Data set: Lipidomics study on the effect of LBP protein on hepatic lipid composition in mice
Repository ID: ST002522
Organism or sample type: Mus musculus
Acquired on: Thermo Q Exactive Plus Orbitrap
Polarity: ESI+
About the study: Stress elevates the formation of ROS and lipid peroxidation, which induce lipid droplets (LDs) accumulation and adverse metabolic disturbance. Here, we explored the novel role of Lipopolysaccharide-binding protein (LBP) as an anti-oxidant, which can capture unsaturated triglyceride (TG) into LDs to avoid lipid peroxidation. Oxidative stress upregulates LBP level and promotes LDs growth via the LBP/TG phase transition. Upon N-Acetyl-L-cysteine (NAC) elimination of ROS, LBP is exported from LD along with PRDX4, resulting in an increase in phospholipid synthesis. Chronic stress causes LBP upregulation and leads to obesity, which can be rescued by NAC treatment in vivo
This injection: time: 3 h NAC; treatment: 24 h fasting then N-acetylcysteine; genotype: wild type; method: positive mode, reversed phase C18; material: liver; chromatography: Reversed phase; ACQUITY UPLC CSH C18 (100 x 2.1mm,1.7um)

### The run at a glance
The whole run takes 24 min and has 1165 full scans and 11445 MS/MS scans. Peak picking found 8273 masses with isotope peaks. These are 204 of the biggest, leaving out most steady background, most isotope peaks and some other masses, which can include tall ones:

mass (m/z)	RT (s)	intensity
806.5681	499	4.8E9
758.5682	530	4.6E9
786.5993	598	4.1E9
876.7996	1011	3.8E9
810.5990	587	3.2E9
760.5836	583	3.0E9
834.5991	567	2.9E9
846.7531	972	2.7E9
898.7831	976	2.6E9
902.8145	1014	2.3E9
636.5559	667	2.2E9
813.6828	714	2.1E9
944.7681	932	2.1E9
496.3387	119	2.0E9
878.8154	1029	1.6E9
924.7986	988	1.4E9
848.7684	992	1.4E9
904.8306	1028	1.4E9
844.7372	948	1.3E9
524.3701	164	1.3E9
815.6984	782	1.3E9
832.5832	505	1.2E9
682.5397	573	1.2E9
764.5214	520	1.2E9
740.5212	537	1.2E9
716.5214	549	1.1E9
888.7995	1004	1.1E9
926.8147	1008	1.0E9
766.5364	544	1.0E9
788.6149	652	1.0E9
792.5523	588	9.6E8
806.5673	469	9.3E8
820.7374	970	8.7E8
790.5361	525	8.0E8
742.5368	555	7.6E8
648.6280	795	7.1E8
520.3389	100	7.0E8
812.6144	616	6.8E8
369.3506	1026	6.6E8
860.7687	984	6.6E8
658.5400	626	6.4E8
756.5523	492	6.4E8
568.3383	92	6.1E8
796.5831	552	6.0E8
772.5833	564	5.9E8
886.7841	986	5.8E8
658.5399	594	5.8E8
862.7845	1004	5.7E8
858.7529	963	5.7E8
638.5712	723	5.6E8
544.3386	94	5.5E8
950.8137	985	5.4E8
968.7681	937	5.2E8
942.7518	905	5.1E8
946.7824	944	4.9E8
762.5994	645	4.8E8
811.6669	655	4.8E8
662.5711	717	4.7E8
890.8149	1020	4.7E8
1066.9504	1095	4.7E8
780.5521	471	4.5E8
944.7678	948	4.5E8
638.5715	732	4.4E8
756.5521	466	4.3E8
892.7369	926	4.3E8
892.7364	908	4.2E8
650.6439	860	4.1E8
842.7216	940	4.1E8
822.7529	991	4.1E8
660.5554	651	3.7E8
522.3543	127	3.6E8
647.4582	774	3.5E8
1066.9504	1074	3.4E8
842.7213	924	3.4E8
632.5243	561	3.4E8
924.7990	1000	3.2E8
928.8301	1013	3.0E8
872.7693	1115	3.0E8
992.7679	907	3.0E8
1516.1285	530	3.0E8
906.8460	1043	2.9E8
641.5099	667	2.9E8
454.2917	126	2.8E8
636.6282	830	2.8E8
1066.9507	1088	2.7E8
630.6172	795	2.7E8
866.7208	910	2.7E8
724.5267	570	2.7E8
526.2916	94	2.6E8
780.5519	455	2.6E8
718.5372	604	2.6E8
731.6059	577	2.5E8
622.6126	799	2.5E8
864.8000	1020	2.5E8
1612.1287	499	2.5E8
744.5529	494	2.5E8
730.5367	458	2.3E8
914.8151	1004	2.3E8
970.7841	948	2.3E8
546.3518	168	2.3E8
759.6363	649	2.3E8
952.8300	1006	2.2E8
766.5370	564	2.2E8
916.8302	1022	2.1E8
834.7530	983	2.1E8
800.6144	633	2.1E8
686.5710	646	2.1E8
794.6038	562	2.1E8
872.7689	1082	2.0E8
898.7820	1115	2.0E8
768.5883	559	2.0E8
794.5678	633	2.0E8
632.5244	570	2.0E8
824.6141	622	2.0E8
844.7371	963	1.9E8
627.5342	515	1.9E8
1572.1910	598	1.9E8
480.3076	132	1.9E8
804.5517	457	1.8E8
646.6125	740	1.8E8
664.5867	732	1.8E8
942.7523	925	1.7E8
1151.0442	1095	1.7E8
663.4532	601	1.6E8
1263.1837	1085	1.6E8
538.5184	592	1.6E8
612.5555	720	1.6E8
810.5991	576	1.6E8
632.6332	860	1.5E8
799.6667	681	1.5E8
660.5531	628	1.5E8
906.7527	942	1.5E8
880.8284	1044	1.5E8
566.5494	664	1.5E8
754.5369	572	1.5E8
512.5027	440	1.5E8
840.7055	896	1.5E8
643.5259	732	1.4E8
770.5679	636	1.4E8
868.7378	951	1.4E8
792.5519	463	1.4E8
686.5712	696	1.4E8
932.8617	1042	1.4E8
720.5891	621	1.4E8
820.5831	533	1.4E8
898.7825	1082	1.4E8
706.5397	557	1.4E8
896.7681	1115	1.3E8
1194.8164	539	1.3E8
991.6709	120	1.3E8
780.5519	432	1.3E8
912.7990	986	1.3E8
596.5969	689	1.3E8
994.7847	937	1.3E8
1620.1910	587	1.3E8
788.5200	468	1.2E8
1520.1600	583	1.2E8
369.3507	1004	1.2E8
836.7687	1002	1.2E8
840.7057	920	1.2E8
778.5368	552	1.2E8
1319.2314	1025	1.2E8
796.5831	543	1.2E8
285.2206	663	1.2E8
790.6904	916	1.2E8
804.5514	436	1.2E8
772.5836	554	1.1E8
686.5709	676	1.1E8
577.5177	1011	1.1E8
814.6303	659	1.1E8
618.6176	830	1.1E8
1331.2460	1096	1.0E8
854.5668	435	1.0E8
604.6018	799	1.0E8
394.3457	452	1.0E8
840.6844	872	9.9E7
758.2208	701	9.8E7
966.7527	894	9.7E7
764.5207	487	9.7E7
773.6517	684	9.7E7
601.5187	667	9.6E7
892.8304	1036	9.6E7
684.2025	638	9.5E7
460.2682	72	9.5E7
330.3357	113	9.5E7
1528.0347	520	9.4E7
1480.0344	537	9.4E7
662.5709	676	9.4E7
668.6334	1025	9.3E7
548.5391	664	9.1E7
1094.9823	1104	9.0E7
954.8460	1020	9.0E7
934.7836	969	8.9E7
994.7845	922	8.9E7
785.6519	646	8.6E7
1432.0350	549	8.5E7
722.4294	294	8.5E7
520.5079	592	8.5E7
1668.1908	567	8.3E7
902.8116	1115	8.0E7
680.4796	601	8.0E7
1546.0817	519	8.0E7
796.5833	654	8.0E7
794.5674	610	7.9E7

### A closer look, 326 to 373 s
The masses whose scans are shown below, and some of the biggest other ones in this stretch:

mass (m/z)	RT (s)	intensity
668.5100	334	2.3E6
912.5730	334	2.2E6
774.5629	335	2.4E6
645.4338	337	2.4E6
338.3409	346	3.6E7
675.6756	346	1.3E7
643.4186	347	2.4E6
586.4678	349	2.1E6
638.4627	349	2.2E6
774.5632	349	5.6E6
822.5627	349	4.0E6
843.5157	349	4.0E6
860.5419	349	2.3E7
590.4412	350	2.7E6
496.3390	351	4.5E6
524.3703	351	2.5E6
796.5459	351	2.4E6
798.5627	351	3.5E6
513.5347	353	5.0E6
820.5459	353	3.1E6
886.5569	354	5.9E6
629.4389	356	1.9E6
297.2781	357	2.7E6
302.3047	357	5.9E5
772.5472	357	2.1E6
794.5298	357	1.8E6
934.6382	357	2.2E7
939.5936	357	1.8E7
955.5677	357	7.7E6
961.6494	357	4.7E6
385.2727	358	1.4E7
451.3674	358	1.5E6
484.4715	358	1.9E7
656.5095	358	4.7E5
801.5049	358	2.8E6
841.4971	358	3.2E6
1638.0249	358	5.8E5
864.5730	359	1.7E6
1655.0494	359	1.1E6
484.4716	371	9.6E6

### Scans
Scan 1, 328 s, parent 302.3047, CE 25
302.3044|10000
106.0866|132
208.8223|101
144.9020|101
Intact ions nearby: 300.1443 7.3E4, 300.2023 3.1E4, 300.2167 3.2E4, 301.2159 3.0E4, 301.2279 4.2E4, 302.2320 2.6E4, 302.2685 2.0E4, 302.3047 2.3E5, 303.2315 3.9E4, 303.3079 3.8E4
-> Ion formula C18H40NO2+; adduct and structure open.

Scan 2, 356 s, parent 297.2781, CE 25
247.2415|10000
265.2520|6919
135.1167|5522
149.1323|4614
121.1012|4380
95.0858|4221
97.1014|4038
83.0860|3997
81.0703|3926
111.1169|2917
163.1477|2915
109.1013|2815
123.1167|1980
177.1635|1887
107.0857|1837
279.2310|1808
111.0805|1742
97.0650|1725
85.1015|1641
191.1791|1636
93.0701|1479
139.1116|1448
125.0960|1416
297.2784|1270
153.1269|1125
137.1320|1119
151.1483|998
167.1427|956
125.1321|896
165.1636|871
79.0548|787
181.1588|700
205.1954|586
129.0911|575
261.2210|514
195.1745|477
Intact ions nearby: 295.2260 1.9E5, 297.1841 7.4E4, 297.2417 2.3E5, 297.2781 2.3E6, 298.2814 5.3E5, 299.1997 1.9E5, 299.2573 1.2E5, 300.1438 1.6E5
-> Ion C19H37O2+, likely [M+H]+ of C19H36O2; structure open. (p = 0.84). Likely class: Fatty Acyls.
Peaks:
  79.0548 C6H7+
  81.0703 C6H9+
  83.0860 C6H11+
  85.1015 C6H13+
  93.0701 C7H9+
  95.0858 C7H11+
  97.0650 C6H9O+
  97.1014 C7H13+
  107.0857 C8H11+
  109.1013 C8H13+
  111.0805 C7H11O+
  111.1169 C8H15+
  121.1012 C9H13+
  123.1167 C9H15+
  125.0960 C8H13O+
  125.1321 C9H17+
  129.0911 C7H13O2+
  135.1167 C10H15+
  137.1320 C10H17+
  139.1116 C9H15O+
  149.1323 C11H17+
  151.1483 C11H19+
  153.1269 C10H17O+
  163.1477 C12H19+
  165.1636 C12H21+
  167.1427 C11H19O+
  181.1588 C12H21O+
  195.1745 C13H23O+
  247.2415 C18H31+
  265.2520 C18H33O+ loss of CH4O
  297.2784 precursor

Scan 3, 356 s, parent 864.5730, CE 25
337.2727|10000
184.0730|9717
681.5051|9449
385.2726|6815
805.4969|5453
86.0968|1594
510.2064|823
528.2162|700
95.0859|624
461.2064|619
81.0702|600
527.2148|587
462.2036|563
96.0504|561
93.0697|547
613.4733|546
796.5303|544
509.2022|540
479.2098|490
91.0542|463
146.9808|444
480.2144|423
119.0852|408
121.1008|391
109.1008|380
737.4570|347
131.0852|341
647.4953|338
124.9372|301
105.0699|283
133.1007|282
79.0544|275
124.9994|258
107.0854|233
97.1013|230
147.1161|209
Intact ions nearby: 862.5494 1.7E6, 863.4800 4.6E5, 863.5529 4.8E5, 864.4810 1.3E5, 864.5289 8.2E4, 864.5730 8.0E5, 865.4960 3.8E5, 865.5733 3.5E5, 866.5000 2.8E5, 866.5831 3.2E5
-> Fragments with one fitting formula: 95.0859 C7H11+, 93.0697 C7H9+, 86.0968 C5H12N+, 81.0702 C6H9+. No formula scored well. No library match.

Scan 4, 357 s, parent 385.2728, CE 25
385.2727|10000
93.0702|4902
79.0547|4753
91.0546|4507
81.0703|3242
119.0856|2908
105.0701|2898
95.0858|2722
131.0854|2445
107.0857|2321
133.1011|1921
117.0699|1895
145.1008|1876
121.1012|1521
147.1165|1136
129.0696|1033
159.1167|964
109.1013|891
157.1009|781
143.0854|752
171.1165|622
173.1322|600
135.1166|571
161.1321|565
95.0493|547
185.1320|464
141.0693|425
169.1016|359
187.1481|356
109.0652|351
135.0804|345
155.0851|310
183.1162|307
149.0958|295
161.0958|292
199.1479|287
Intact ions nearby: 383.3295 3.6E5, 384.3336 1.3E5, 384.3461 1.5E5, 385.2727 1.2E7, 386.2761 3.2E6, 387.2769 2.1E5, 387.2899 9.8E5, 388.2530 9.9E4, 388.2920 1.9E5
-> Ion formula C25H37O3+; adduct and structure open. (p = 1.00).
Peaks:
  79.0547 C6H7+
  81.0703 C6H9+
  91.0546 C7H7+
  93.0702 C7H9+
  95.0493 C6H7O+
  95.0858 C7H11+
  105.0701 C8H9+
  107.0857 C8H11+
  109.0652 C7H9O+
  109.1013 C8H13+
  117.0699 C9H9+
  119.0856 C9H11+
  121.1012 C9H13+
  129.0696 C10H9+
  131.0854 C10H11+
  133.1011 C10H13+
  135.0804 C9H11O+
  135.1166 C10H15+
  141.0693 C11H9+
  143.0854 C11H11+
  145.1008 C11H13+
  147.1165 C11H15+
  149.0958 C10H13O+
  155.0851 C12H11+
  157.1009 C12H13+
  159.1167 C12H15+
  161.0958 C11H13O+
  161.1321 C12H17+
  169.1016 C13H13+
  171.1165 C13H15+
  173.1322 C13H17+
  185.1320 C14H17+
  187.1481 C14H19+
  199.1479 C15H19+
  385.2727 precursor

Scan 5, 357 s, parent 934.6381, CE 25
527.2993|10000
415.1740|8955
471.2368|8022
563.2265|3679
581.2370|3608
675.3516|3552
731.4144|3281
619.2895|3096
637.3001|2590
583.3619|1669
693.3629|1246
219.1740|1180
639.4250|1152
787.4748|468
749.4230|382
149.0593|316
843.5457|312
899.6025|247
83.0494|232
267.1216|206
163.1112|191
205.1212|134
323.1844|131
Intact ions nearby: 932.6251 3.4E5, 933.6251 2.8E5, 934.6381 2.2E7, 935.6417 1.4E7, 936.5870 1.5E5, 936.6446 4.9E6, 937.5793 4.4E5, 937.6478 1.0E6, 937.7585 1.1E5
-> Tentatively CC(C)(C)c1cc(CCC(=O)OCC(CO)(COC(=O)CCc2cc(C(C)(C)C)c(O)c(C(C)(C)C)c2)COC(=O)CCc2cc(C(C)(C)C)c(O)c(C(C)(C)C)c2)cc(C(C)(C)C)c1O (C56H84O10, [M+NH4]+). (p = 0.70).
Peaks:
  219.1740 C15H23O+
  471.2368 C27H35O7+
  527.2993 C31H43O7+
  581.2370 C32H37O10+
  583.3619 C35H51O7+
  637.3001 C36H45O10+
  639.4250 C39H59O7+
  693.3629 C40H53O10+
Structure candidates for C56H84O10 [M+NH4]+, most likely first:
  CC(C)(C)c1cc(CCC(=O)OCC(CO)(COC(=O)CCc2cc(C(C)(C)C)c(O)c(C(C)(C)C)c2)COC(=O)CCc2cc(C(C)(C)C)c(O)c(C(C)(C)C)c2)cc(C(C)(C)C)c1O (70%)
  something else (30%)

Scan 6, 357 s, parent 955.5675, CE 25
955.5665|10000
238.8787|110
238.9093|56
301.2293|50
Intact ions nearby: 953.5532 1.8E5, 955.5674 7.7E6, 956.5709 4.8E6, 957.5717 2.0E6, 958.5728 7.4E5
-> Elutes with scan 5, and the two masses fit one molecule, C56H84O10, as [M+NH4]+ there and [M+K]+ here. So this ion is probably C56H84KO10+.

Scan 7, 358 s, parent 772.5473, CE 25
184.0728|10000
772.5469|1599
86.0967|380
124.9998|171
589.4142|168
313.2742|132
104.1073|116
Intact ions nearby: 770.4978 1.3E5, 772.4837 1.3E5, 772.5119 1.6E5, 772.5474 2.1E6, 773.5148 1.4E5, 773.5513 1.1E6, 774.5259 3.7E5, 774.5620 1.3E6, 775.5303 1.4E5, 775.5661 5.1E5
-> Probably PC 34:3;O, C42H78NO9P, as [M+H]+. (p = 0.87).
Peaks:
  184.0728 C5H15NO4P+
  772.5469 precursor

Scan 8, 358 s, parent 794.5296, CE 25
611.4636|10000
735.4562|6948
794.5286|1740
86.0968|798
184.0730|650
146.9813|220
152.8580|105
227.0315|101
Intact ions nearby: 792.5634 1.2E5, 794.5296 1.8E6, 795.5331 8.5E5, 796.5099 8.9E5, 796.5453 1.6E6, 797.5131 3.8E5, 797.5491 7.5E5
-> Appears at about the same time as scan 7, and together they fit one molecule, C42H78NO9P, as [M+H]+ there and [M+Na]+ here. That would make the ion C42H78NNaO9P+.
Peaks:
  86.0968 C5H12N+
  735.4562 C39H69NaO9P+ loss of C3H9N
  794.5286 precursor

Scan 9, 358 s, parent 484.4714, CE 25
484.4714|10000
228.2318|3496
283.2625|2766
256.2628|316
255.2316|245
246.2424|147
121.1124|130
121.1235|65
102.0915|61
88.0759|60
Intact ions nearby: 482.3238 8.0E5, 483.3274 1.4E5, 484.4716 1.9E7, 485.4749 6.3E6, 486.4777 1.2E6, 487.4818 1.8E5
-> Ion formula probably C30H62NO3+. (p = 0.75).
Peaks:
  228.2318 C14H30NO+
  246.2424 C14H32NO2+
  255.2316 C16H31O2+
  256.2628 C16H34NO+
  283.2625 C18H35O2+
  484.4714 precursor

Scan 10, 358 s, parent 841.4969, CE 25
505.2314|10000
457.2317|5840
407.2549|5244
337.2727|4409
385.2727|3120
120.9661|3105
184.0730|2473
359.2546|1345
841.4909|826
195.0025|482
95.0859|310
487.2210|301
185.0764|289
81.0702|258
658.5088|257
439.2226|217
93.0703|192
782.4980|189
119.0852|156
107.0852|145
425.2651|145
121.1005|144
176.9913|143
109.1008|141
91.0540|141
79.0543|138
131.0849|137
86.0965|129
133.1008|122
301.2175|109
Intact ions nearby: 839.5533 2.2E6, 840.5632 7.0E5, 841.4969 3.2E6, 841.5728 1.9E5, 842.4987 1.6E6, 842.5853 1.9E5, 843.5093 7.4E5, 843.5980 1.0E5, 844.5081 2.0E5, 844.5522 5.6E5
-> Ion formula probably C46H75NaO10P+.
Peaks:
  195.0025 C3H9NaO6P+
  337.2727 C19H38NaO3+
  505.2314 C25H39NaO7P+
  841.4909 precursor

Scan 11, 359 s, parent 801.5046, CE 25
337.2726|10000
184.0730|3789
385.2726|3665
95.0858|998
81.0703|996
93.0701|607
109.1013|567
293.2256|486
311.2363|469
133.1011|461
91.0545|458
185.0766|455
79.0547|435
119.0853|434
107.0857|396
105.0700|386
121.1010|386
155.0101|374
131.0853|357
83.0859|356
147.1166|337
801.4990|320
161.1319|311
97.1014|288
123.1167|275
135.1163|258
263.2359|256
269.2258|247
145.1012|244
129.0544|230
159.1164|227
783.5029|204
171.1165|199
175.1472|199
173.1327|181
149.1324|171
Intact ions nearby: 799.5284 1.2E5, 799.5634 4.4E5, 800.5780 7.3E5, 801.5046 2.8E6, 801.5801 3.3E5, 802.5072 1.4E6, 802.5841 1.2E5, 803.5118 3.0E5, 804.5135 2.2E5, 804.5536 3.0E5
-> Fragments with one fitting formula: 109.1013 C8H13+, 95.0858 C7H11+, 93.0701 C7H9+, 81.0703 C6H9+. No formula scored well. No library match.

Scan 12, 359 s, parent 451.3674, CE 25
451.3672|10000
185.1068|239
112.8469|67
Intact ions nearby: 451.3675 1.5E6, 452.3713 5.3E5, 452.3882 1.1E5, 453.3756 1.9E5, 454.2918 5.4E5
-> Ion formula probably C30H47N2O+. (p = 0.73). Likely class: Benzene and substituted derivatives.
Peaks:
  185.1068 C12H13N2+
  451.3672 precursor

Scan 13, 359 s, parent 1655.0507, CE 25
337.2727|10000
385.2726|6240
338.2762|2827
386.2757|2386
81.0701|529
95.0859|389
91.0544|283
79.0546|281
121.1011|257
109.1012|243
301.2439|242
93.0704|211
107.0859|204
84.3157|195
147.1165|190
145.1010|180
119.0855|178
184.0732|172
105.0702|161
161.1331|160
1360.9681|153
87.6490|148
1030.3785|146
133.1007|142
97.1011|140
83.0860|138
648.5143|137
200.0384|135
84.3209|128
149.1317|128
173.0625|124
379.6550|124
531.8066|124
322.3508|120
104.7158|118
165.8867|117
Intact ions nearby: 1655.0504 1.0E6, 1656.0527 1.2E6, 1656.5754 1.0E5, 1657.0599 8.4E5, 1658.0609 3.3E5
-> Ion formula probably C92H154NO20P2+. Another ion of the same compound would help confirm this.

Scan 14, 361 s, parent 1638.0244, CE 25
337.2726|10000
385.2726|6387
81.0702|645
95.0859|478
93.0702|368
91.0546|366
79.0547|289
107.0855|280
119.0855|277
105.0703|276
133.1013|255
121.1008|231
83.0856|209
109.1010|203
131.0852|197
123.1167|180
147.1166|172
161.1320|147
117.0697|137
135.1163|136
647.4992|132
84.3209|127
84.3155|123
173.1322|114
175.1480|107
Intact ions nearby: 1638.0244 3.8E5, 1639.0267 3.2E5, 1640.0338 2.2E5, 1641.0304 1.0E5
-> Ion formula probably C92H151O20P2+. Another ion of the same compound would help confirm this.

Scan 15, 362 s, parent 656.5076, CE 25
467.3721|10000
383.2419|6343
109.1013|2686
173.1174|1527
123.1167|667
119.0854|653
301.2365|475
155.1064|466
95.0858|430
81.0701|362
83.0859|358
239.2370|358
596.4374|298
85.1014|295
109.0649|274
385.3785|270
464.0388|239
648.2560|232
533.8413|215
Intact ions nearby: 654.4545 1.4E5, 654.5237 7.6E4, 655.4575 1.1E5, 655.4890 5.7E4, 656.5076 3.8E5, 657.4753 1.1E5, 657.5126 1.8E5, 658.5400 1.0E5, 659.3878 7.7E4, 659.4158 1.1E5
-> Ion formula probably C37H70NO8+.
Peaks:
  95.0858 C7H11+
  109.1013 C8H13+
  119.0854 C9H11+
  123.1167 C9H15+
  155.1064 C9H15O2+
  173.1174 C9H17O3+
  383.2419 C21H35O6+
  467.3721 C28H51O5+

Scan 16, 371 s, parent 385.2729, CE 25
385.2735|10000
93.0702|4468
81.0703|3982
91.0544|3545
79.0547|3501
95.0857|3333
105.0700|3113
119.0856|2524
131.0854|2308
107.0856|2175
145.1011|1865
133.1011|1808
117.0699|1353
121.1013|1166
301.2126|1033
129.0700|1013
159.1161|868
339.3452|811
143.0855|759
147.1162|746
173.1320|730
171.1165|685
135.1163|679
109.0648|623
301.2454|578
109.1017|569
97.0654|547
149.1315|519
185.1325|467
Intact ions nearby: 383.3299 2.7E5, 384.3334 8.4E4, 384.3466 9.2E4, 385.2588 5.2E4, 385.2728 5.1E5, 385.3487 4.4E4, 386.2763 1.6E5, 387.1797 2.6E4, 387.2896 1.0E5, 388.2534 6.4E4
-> Ion formula C25H37O3+; adduct and structure open. (p = 1.00).
Peaks:
  79.0547 C6H7+
  81.0703 C6H9+
  91.0544 C7H7+
  93.0702 C7H9+
  95.0857 C7H11+
  97.0654 C6H9O+
  105.0700 C8H9+
  107.0856 C8H11+
  109.0648 C7H9O+
  109.1017 C8H13+
  117.0699 C9H9+
  119.0856 C9H11+
  121.1013 C9H13+
  129.0700 C10H9+
  131.0854 C10H11+
  133.1011 C10H13+
  135.1163 C10H15+
  143.0855 C11H11+
  145.1011 C11H13+
  147.1162 C11H15+
  171.1165 C13H15+
  173.1320 C13H17+
  185.1325 C14H17+
  385.2735 precursor

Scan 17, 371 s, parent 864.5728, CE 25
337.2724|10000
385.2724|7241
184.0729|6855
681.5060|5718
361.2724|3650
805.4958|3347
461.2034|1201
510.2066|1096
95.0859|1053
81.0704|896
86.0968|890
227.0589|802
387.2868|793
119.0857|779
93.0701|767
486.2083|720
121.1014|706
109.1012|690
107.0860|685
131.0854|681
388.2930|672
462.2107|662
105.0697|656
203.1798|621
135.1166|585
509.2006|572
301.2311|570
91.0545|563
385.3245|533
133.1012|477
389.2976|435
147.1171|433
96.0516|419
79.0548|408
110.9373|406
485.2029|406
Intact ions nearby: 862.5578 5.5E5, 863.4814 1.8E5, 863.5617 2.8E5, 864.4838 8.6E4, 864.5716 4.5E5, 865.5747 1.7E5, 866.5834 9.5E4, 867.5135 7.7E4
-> Fragments with one fitting formula: 135.1166 C10H15+, 131.0854 C10H11+, 121.1014 C9H13+, 119.0857 C9H11+, 109.1012 C8H13+, 107.0860 C8H11+, 105.0697 C8H9+, 95.0859 C7H11+, 93.0701 C7H9+, 91.0545 C7H7+, 86.0968 C5H12N+, 81.0704 C6H9+. No formula scored well. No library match.

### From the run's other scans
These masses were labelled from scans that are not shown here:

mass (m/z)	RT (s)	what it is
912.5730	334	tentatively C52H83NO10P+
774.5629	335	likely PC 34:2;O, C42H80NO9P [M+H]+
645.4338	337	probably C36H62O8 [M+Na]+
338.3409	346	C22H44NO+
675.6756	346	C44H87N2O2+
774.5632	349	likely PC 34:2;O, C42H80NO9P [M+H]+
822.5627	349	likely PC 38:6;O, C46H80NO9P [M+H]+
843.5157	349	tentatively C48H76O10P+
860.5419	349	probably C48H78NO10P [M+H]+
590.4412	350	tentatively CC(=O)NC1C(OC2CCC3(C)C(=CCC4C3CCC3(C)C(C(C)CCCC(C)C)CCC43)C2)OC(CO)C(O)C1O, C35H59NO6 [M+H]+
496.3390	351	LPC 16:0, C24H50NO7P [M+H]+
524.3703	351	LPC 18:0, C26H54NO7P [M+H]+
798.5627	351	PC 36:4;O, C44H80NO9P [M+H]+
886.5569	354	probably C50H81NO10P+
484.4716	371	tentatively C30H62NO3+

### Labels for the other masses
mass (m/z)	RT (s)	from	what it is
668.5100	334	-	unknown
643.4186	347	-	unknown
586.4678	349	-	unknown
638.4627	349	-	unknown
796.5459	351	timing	probably [M+Na]+ of the molecule that gives 774.5632 (likely PC 34:2;O)
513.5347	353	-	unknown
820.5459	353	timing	probably [M+Na]+ of the molecule that gives 798.5627 (PC 36:4;O)
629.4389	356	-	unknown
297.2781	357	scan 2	probably C19H36O2 [M+H]+
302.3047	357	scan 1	probably C18H40NO2+
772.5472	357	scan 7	likely PC 34:3;O, C42H78NO9P [M+H]+
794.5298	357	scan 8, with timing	probably [M+Na]+ of the molecule that gives 772.5472 (likely PC 34:3;O)
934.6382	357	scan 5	tentatively CC(C)(C)c1cc(CCC(=O)OCC(CO)(COC(=O)CCc2cc(C(C)(C)C)c(O)c(C(C)(C)C)c2)COC(=O)CCc2cc(C(C)(C)C)c(O)c(C(C)(C)C)c2)cc(C(C)(C)C)c1O, C56H84O10 [M+NH4]+, usually a lab contaminant
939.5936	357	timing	probably [M+Na]+ of the molecule that gives 934.6382 (C56H84O10), usually a lab contaminant
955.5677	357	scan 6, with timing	probably [M+K]+ of the molecule that gives 934.6382 (C56H84O10), usually a lab contaminant
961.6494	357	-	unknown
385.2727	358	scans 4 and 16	C25H37O3+
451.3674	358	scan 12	tentatively C30H47N2O+
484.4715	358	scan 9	tentatively C30H62NO3+
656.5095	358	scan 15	tentatively C37H70NO8+
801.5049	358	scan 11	unknown
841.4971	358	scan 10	tentatively C46H75NaO10P+
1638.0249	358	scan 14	tentatively C92H151O20P2+
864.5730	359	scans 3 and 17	unknown
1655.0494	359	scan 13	tentatively C92H154NO20P2+

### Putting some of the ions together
- At 349 s, 2 masses probably come from one molecule, likely PC 34:2;O (C42H80NO9P): 774.5632 [M+H]+ and 796.5459 [M+Na]+.
- At 351 s, 2 masses probably come from one molecule, PC 36:4;O (C44H80NO9P): 798.5627 [M+H]+ and 820.5459 [M+Na]+.
- At 357 s, 2 masses probably come from one molecule, likely PC 34:3;O (C42H78NO9P): 772.5472 [M+H]+ and 794.5298 [M+Na]+.
- At 357 s, 3 masses probably come from one molecule, tentatively CC(C)(C)c1cc(CCC(=O)OCC(CO)(COC(=O)CCc2cc(C(C)(C)C)c(O)c(C(C)(C)C)c2)COC(=O)CCc2cc(C(C)(C)C)c(O)c(C(C)(C)C)c2)cc(C(C)(C)C)c1O (C56H84O10), usually a lab contaminant: 934.6382 [M+NH4]+, 939.5936 [M+Na]+ and 955.5677 [M+K]+.